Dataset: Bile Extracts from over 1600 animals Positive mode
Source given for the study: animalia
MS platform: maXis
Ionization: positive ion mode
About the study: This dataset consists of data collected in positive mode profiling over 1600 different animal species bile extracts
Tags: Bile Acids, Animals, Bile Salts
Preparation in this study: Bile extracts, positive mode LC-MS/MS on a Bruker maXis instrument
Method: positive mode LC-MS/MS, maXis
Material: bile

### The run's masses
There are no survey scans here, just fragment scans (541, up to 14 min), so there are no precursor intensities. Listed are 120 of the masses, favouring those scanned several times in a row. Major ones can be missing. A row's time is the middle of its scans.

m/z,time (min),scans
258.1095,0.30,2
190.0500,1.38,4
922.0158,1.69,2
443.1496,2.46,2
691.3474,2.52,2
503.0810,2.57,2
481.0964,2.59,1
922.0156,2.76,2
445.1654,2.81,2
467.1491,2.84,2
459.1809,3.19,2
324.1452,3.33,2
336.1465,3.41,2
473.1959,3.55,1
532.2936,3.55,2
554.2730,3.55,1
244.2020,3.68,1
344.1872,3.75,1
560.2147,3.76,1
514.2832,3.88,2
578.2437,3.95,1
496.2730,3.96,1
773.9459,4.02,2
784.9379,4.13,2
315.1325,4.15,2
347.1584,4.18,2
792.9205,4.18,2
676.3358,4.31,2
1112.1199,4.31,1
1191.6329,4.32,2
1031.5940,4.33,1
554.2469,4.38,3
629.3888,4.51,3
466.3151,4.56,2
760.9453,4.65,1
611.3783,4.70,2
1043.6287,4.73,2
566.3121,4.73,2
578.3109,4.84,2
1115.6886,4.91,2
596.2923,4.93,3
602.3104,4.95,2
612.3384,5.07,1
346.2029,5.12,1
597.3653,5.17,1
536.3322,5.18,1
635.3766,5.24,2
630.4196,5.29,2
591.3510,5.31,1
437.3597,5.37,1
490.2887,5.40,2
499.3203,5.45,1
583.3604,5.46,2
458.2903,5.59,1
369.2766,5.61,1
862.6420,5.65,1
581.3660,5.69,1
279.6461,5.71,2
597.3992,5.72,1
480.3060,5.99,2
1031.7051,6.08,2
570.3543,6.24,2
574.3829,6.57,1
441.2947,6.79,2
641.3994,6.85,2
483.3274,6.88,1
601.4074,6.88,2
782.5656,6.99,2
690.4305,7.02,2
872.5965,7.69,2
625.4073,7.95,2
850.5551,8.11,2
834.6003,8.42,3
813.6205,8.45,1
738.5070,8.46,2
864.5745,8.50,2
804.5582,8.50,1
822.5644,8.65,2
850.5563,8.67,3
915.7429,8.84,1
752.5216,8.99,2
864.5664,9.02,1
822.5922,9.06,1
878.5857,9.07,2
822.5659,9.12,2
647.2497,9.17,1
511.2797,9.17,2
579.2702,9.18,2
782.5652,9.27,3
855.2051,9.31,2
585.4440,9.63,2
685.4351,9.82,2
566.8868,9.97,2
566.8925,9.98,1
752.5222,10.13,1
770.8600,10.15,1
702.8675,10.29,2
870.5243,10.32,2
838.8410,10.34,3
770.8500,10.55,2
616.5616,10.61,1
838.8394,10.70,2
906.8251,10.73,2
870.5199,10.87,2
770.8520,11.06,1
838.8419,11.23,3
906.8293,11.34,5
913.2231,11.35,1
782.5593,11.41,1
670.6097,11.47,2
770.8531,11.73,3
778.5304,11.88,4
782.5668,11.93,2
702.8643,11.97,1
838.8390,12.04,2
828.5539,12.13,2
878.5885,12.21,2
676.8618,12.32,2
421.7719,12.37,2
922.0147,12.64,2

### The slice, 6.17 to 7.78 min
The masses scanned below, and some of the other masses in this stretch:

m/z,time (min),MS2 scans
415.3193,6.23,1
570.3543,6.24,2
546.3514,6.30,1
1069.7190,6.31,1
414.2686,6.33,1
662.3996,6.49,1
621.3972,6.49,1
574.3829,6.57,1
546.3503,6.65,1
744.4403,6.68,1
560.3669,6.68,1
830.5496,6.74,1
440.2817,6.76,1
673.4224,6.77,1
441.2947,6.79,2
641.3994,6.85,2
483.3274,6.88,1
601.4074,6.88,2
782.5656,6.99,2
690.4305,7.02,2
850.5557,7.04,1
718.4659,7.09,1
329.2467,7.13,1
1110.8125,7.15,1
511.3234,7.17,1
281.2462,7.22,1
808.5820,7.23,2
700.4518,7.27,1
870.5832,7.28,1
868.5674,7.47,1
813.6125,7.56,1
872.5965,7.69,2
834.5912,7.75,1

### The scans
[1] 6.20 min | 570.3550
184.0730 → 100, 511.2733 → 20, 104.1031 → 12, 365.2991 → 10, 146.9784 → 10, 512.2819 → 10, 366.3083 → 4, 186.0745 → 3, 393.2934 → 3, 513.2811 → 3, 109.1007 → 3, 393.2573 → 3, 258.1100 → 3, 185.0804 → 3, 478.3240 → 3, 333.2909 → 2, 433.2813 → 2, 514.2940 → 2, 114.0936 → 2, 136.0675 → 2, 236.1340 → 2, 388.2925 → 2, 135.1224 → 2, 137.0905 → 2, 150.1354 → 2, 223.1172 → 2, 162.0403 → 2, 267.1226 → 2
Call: Ion formula probably C30H53NO7P+.

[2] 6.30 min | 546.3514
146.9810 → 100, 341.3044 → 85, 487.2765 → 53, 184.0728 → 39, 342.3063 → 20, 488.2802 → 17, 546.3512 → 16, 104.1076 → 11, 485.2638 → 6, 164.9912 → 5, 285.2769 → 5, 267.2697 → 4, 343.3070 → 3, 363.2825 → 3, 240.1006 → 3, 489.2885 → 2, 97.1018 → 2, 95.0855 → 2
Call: Likely the lipid LPC 18:0 (C26H54NO7P, [M+Na]+).
Peaks:
546.3512 = C26H54NNaO7P+ (precursor)
487.2765 = C23H45NaO7P+ loss of C3H9N
341.3044 = C21H41O3+
285.2769 = C18H37O2+
164.9912 = C2H7NaO5P+
146.9810 = C2H5NaO4P+
104.1076 = C5H14NO+

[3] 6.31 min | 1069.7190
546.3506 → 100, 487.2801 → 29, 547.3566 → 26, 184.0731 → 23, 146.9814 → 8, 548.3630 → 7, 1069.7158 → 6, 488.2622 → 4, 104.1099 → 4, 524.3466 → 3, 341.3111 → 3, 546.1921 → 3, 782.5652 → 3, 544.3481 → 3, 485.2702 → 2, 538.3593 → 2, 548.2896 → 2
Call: Elutes with scan 2, and the two masses fit one molecule, C26H54NO7P, as [M+Na]+ there and [2M+Na]+ here. So this ion is probably C52H108N2NaO14P2+.

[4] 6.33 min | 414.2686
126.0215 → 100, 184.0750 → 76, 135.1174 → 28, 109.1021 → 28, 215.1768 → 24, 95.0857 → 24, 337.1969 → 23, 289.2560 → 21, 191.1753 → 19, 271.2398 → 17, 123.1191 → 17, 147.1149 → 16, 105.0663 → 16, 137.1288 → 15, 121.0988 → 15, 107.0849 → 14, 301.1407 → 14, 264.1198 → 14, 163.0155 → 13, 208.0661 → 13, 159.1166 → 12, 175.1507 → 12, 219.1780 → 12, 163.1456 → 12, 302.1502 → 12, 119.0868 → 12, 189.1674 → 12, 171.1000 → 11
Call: By mass alone: 159.1166 C12H15+, 135.1174 C10H15+, 109.1021 C8H13+, 95.0857 C7H11+. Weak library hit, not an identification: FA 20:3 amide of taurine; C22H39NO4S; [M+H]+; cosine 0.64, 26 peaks.

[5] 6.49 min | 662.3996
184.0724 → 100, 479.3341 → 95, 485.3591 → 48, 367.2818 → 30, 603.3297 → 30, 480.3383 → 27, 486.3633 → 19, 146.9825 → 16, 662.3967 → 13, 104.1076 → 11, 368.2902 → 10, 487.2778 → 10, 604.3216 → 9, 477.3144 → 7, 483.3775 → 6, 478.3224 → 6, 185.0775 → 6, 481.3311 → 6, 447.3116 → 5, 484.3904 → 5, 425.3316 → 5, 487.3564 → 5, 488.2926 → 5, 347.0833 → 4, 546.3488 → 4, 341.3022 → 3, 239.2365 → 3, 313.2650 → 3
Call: Ion formula probably C33H61NO10P+. Class: Glycerophospholipids.
Peaks:
662.3967 = C33H61NO10P+ (precursor)
604.3216 = C29H51NO10P+ loss of C4H10
603.3297 = C30H52O10P+ loss of C3H9N
487.2778 = C25H44O7P+
484.3904 = C28H55NO3P+
479.3341 = C28H47O6+
447.3116 = C27H43O5+
368.2902 = C18H43NO4P+
367.2818 = C22H39O4+
146.9825 = C4H4O4P+
104.1076 = C5H14NO+

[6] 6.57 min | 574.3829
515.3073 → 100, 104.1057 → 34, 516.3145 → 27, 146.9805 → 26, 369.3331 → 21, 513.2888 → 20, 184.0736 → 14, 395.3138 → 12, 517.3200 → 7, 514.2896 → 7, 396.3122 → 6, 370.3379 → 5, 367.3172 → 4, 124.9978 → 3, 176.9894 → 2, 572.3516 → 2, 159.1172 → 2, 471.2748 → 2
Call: Ion C28H58NNaO7P+, likely [M+Na]+ of C28H58NO7P; structure open. Class: Glycerophospholipids.
Peaks:
515.3073 = C25H49NaO7P+ loss of C3H9N
396.3122 = C23H42NO4+
369.3331 = C23H45O3+
146.9805 = C2H5NaO4P+
104.1057 = C5H14NO+

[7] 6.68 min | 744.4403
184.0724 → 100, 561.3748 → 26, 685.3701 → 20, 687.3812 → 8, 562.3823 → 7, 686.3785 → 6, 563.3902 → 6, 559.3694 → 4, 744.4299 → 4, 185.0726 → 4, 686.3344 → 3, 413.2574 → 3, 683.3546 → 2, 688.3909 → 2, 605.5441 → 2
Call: Neutral losses: C3H9N to 685.3701. Ranked ion formulas (unconfirmed): C38H67NO11P+ 0.08.

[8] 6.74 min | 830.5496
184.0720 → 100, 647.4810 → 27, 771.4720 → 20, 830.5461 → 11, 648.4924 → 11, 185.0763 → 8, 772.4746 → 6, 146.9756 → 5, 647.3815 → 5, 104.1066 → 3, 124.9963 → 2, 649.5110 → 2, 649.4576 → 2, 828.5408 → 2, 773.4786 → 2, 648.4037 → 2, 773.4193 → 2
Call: Ion formula probably C42H82NNaO11P+.
Peaks:
830.5461 = C42H82NNaO11P+ (precursor)
771.4720 = C39H73NaO11P+ loss of C3H9N

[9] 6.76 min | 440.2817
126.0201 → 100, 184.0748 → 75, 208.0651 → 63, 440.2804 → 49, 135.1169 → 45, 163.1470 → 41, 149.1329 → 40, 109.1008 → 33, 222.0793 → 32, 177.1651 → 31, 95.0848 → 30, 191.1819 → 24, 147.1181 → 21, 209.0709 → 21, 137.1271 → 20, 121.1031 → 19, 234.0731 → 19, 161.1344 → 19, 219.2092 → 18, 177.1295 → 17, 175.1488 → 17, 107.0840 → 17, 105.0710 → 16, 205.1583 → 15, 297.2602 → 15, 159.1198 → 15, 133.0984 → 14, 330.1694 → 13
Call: By mass alone: 149.1329 C11H17+, 135.1169 C10H15+.

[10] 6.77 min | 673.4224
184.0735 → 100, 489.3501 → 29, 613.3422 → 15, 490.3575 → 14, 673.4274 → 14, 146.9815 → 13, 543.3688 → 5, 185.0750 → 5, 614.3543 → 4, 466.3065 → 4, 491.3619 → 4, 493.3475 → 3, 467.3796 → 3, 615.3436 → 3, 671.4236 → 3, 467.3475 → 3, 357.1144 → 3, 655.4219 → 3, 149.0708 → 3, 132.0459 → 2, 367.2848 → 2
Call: Ion formula C33H64NNaO9P+; adduct and structure open. Class: Glycerophospholipids. What was isolated is the M+1 isotope of that ion.

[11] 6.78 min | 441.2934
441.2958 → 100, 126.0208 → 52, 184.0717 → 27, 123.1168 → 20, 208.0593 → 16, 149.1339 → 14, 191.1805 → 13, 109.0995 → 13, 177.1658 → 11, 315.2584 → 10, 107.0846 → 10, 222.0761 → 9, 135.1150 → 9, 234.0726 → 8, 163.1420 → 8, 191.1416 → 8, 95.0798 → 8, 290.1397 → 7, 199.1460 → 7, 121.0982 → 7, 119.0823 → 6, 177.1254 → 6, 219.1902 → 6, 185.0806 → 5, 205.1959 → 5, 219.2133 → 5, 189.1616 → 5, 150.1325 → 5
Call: By mass alone: 123.1168 C9H15+.

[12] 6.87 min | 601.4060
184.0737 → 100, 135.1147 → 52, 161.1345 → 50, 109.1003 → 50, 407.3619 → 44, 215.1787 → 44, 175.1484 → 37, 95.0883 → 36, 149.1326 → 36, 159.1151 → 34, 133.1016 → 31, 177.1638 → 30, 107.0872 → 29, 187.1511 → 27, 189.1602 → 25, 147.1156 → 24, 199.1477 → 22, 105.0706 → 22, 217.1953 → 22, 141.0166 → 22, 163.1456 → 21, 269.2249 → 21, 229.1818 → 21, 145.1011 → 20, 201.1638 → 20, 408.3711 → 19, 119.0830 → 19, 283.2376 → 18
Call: By mass alone: 149.1326 C11H17+, 145.1011 C11H13+, 133.1016 C10H13+, 105.0706 C8H9+.

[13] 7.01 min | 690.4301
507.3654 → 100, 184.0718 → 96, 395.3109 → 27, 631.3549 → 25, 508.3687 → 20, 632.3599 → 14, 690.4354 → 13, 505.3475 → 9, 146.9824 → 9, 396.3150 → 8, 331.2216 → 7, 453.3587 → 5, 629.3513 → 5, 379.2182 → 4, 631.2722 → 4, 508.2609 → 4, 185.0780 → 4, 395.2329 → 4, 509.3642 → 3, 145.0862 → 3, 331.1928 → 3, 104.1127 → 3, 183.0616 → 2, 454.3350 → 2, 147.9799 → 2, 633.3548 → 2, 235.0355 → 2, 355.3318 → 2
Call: Ion formula probably C35H65NO10P+.
Peaks:
690.4354 = C35H65NO10P+ (precursor)
632.3599 = C31H55NO10P+ loss of C4H10
631.3549 = C32H56O10P+ loss of C3H9N
507.3654 = C30H51O6+
505.3475 = C30H49O6+
453.3587 = C27H49O5+
146.9824 = C4H4O4P+

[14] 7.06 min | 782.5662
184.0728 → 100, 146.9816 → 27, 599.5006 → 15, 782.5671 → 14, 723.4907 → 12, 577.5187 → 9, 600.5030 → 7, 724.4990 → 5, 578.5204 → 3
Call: Ion formula C42H82NNaO8P+; adduct and structure open. Class: Glycerophospholipids.
Peaks:
782.5671 = C42H82NNaO8P+ (precursor)
723.4907 = C39H73NaO8P+ loss of C3H9N
146.9816 = C2H5NaO4P+

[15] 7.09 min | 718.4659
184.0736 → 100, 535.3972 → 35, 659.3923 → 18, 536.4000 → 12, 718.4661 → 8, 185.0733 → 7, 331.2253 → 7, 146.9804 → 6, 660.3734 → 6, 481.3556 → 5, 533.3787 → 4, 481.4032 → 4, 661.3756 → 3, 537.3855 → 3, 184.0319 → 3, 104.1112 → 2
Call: Ion formula probably C37H69NO10P+.
Peaks:
718.4661 = C37H69NO10P+ (precursor)
659.3923 = C34H60O10P+ loss of C3H9N
535.3972 = C32H55O6+
533.3787 = C32H53O6+
481.4032 = C26H58O5P+
481.3556 = C28H49O6+
331.2253 = C21H31O3+

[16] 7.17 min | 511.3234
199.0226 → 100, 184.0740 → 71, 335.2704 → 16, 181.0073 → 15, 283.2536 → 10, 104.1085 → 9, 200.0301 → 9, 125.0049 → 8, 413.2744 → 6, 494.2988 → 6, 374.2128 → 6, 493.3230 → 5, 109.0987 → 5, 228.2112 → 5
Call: Ion formula probably C24H49NO8P+. What was isolated is the M+1 isotope of that ion.

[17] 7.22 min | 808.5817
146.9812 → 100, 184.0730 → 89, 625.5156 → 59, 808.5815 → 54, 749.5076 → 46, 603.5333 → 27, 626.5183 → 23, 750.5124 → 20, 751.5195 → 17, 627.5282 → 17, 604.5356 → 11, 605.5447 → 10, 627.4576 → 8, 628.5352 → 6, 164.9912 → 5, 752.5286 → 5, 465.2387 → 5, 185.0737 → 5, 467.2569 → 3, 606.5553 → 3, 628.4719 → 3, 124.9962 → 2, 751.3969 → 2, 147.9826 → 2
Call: Ion formula C46H83NO8P+; adduct and structure open. Class: Glycerophospholipids. This scan alone may not settle the call.
Peaks:
808.5815 = C46H83NO8P+ (precursor)
752.5286 = C42H75NO8P+ loss of C4H8
751.5195 = C43H76O8P+ loss of C3H7N
749.5076 = C43H74O8P+ loss of C3H9N
603.5333 = C39H71O4+
465.2387 = C25H38O6P+

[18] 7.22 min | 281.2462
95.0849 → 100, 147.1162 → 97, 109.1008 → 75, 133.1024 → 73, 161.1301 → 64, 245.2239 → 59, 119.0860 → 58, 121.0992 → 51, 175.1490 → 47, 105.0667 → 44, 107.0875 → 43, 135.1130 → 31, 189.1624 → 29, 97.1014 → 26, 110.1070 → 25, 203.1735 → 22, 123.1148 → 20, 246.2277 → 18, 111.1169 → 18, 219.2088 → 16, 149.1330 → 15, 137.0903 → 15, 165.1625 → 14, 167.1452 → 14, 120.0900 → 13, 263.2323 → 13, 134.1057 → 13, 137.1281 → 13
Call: Ion C18H33O2+, likely [M+H]+ of C18H32O2; structure open.
Peaks:
245.2239 = C18H29+ loss of 2 H2O
219.2088 = C16H27+ loss of C2H6O2
165.1625 = C12H21+
149.1330 = C11H17+
147.1162 = C11H15+
133.1024 = C10H13+
119.0860 = C9H11+
111.1169 = C8H15+
109.1008 = C8H13+
97.1014 = C7H13+
95.0849 = C7H11+

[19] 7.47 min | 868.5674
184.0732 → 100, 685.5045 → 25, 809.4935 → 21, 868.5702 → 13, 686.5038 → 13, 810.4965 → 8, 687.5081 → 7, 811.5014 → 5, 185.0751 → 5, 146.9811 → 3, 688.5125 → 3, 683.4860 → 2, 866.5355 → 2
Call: Ion formula probably C45H84NNaO11P+. This scan alone may not settle the call.
Peaks:
868.5702 = C45H84NNaO11P+ (precursor)
811.5014 = C42H77NaO11P+ loss of C3H7N
809.4935 = C42H75NaO11P+ loss of C3H9N

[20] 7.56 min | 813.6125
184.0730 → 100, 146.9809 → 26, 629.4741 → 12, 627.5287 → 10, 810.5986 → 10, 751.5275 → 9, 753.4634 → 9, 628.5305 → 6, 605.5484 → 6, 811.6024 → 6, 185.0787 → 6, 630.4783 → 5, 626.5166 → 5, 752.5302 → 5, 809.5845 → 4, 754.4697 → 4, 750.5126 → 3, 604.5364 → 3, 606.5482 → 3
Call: Ion formula probably C45H86N2O8P+.
Peaks:
628.5305 = C40H70NO4+
626.5166 = C33H73NO7P+

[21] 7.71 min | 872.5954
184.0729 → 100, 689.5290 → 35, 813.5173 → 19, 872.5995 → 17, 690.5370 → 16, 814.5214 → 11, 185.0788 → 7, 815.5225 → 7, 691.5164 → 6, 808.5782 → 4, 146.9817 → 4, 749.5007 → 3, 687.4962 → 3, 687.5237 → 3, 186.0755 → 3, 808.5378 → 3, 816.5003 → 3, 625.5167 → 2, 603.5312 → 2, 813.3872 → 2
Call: Ion formula probably C49H88KNO7P+. Another ion of the same compound would help confirm this.
Peaks:
872.5995 = C49H88KNO7P+ (precursor)
814.5214 = C45H78KNO7P+ loss of C4H10
813.5173 = C46H79KO7P+ loss of C3H9N
808.5782 = C48H84KNO4P+ loss of CH2O2 + H2O

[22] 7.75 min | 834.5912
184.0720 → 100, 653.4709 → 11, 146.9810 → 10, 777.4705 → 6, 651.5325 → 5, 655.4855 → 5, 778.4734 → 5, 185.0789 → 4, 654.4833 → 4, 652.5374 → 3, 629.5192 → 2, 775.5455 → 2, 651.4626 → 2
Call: Likely the lipid PC 36:2;O3 (C44H84NO11P, [M+H]+).
Peaks:
185.0789 = C9H13O4+

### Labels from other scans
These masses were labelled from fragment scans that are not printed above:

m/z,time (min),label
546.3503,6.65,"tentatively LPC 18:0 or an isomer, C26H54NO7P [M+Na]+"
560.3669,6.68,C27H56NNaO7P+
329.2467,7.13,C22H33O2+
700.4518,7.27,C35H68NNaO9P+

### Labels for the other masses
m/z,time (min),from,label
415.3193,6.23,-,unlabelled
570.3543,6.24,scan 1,tentatively C30H53NO7P+
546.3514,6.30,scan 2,"likely LPC 18:0, C26H54NO7P [M+Na]+"
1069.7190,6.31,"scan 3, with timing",probably [2M+Na]+ of the molecule that gives 546.3514 (likely LPC 18:0)
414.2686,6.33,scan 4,unlabelled
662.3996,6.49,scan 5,tentatively C33H61NO10P+
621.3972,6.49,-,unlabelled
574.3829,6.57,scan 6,probably C28H58NO7P [M+Na]+
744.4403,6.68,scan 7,unlabelled
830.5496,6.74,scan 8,tentatively C42H82NNaO11P+
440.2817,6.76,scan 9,unlabelled
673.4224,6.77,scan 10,perhaps an isotope peak of C33H64NNaO9P+
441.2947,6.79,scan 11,unlabelled
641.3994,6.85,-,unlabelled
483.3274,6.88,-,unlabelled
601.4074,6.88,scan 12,unlabelled
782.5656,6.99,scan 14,C42H82NNaO8P+
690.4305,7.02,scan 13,tentatively C35H65NO10P+
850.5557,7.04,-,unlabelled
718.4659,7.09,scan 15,tentatively C37H69NO10P+
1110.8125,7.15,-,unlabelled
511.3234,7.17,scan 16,perhaps an isotope peak of C24H49NO8P+
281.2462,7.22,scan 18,probably C18H32O2 [M+H]+
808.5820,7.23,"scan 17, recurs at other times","probably C46H83NO8P+ (perhaps background, or a peak's tail)"
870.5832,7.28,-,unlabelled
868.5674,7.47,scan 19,tentatively C45H84NNaO11P+
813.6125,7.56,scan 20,tentatively C45H86N2O8P+
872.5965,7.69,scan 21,tentatively C49H88KNO7P+
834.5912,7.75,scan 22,"likely PC 36:2;O3, C44H84NO11P [M+H]+"

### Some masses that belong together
- At 6.30 min, 2 masses probably come from one molecule, likely LPC 18:0 (C26H54NO7P): 546.3514 [M+Na]+ and 1069.7190 [2M+Na]+.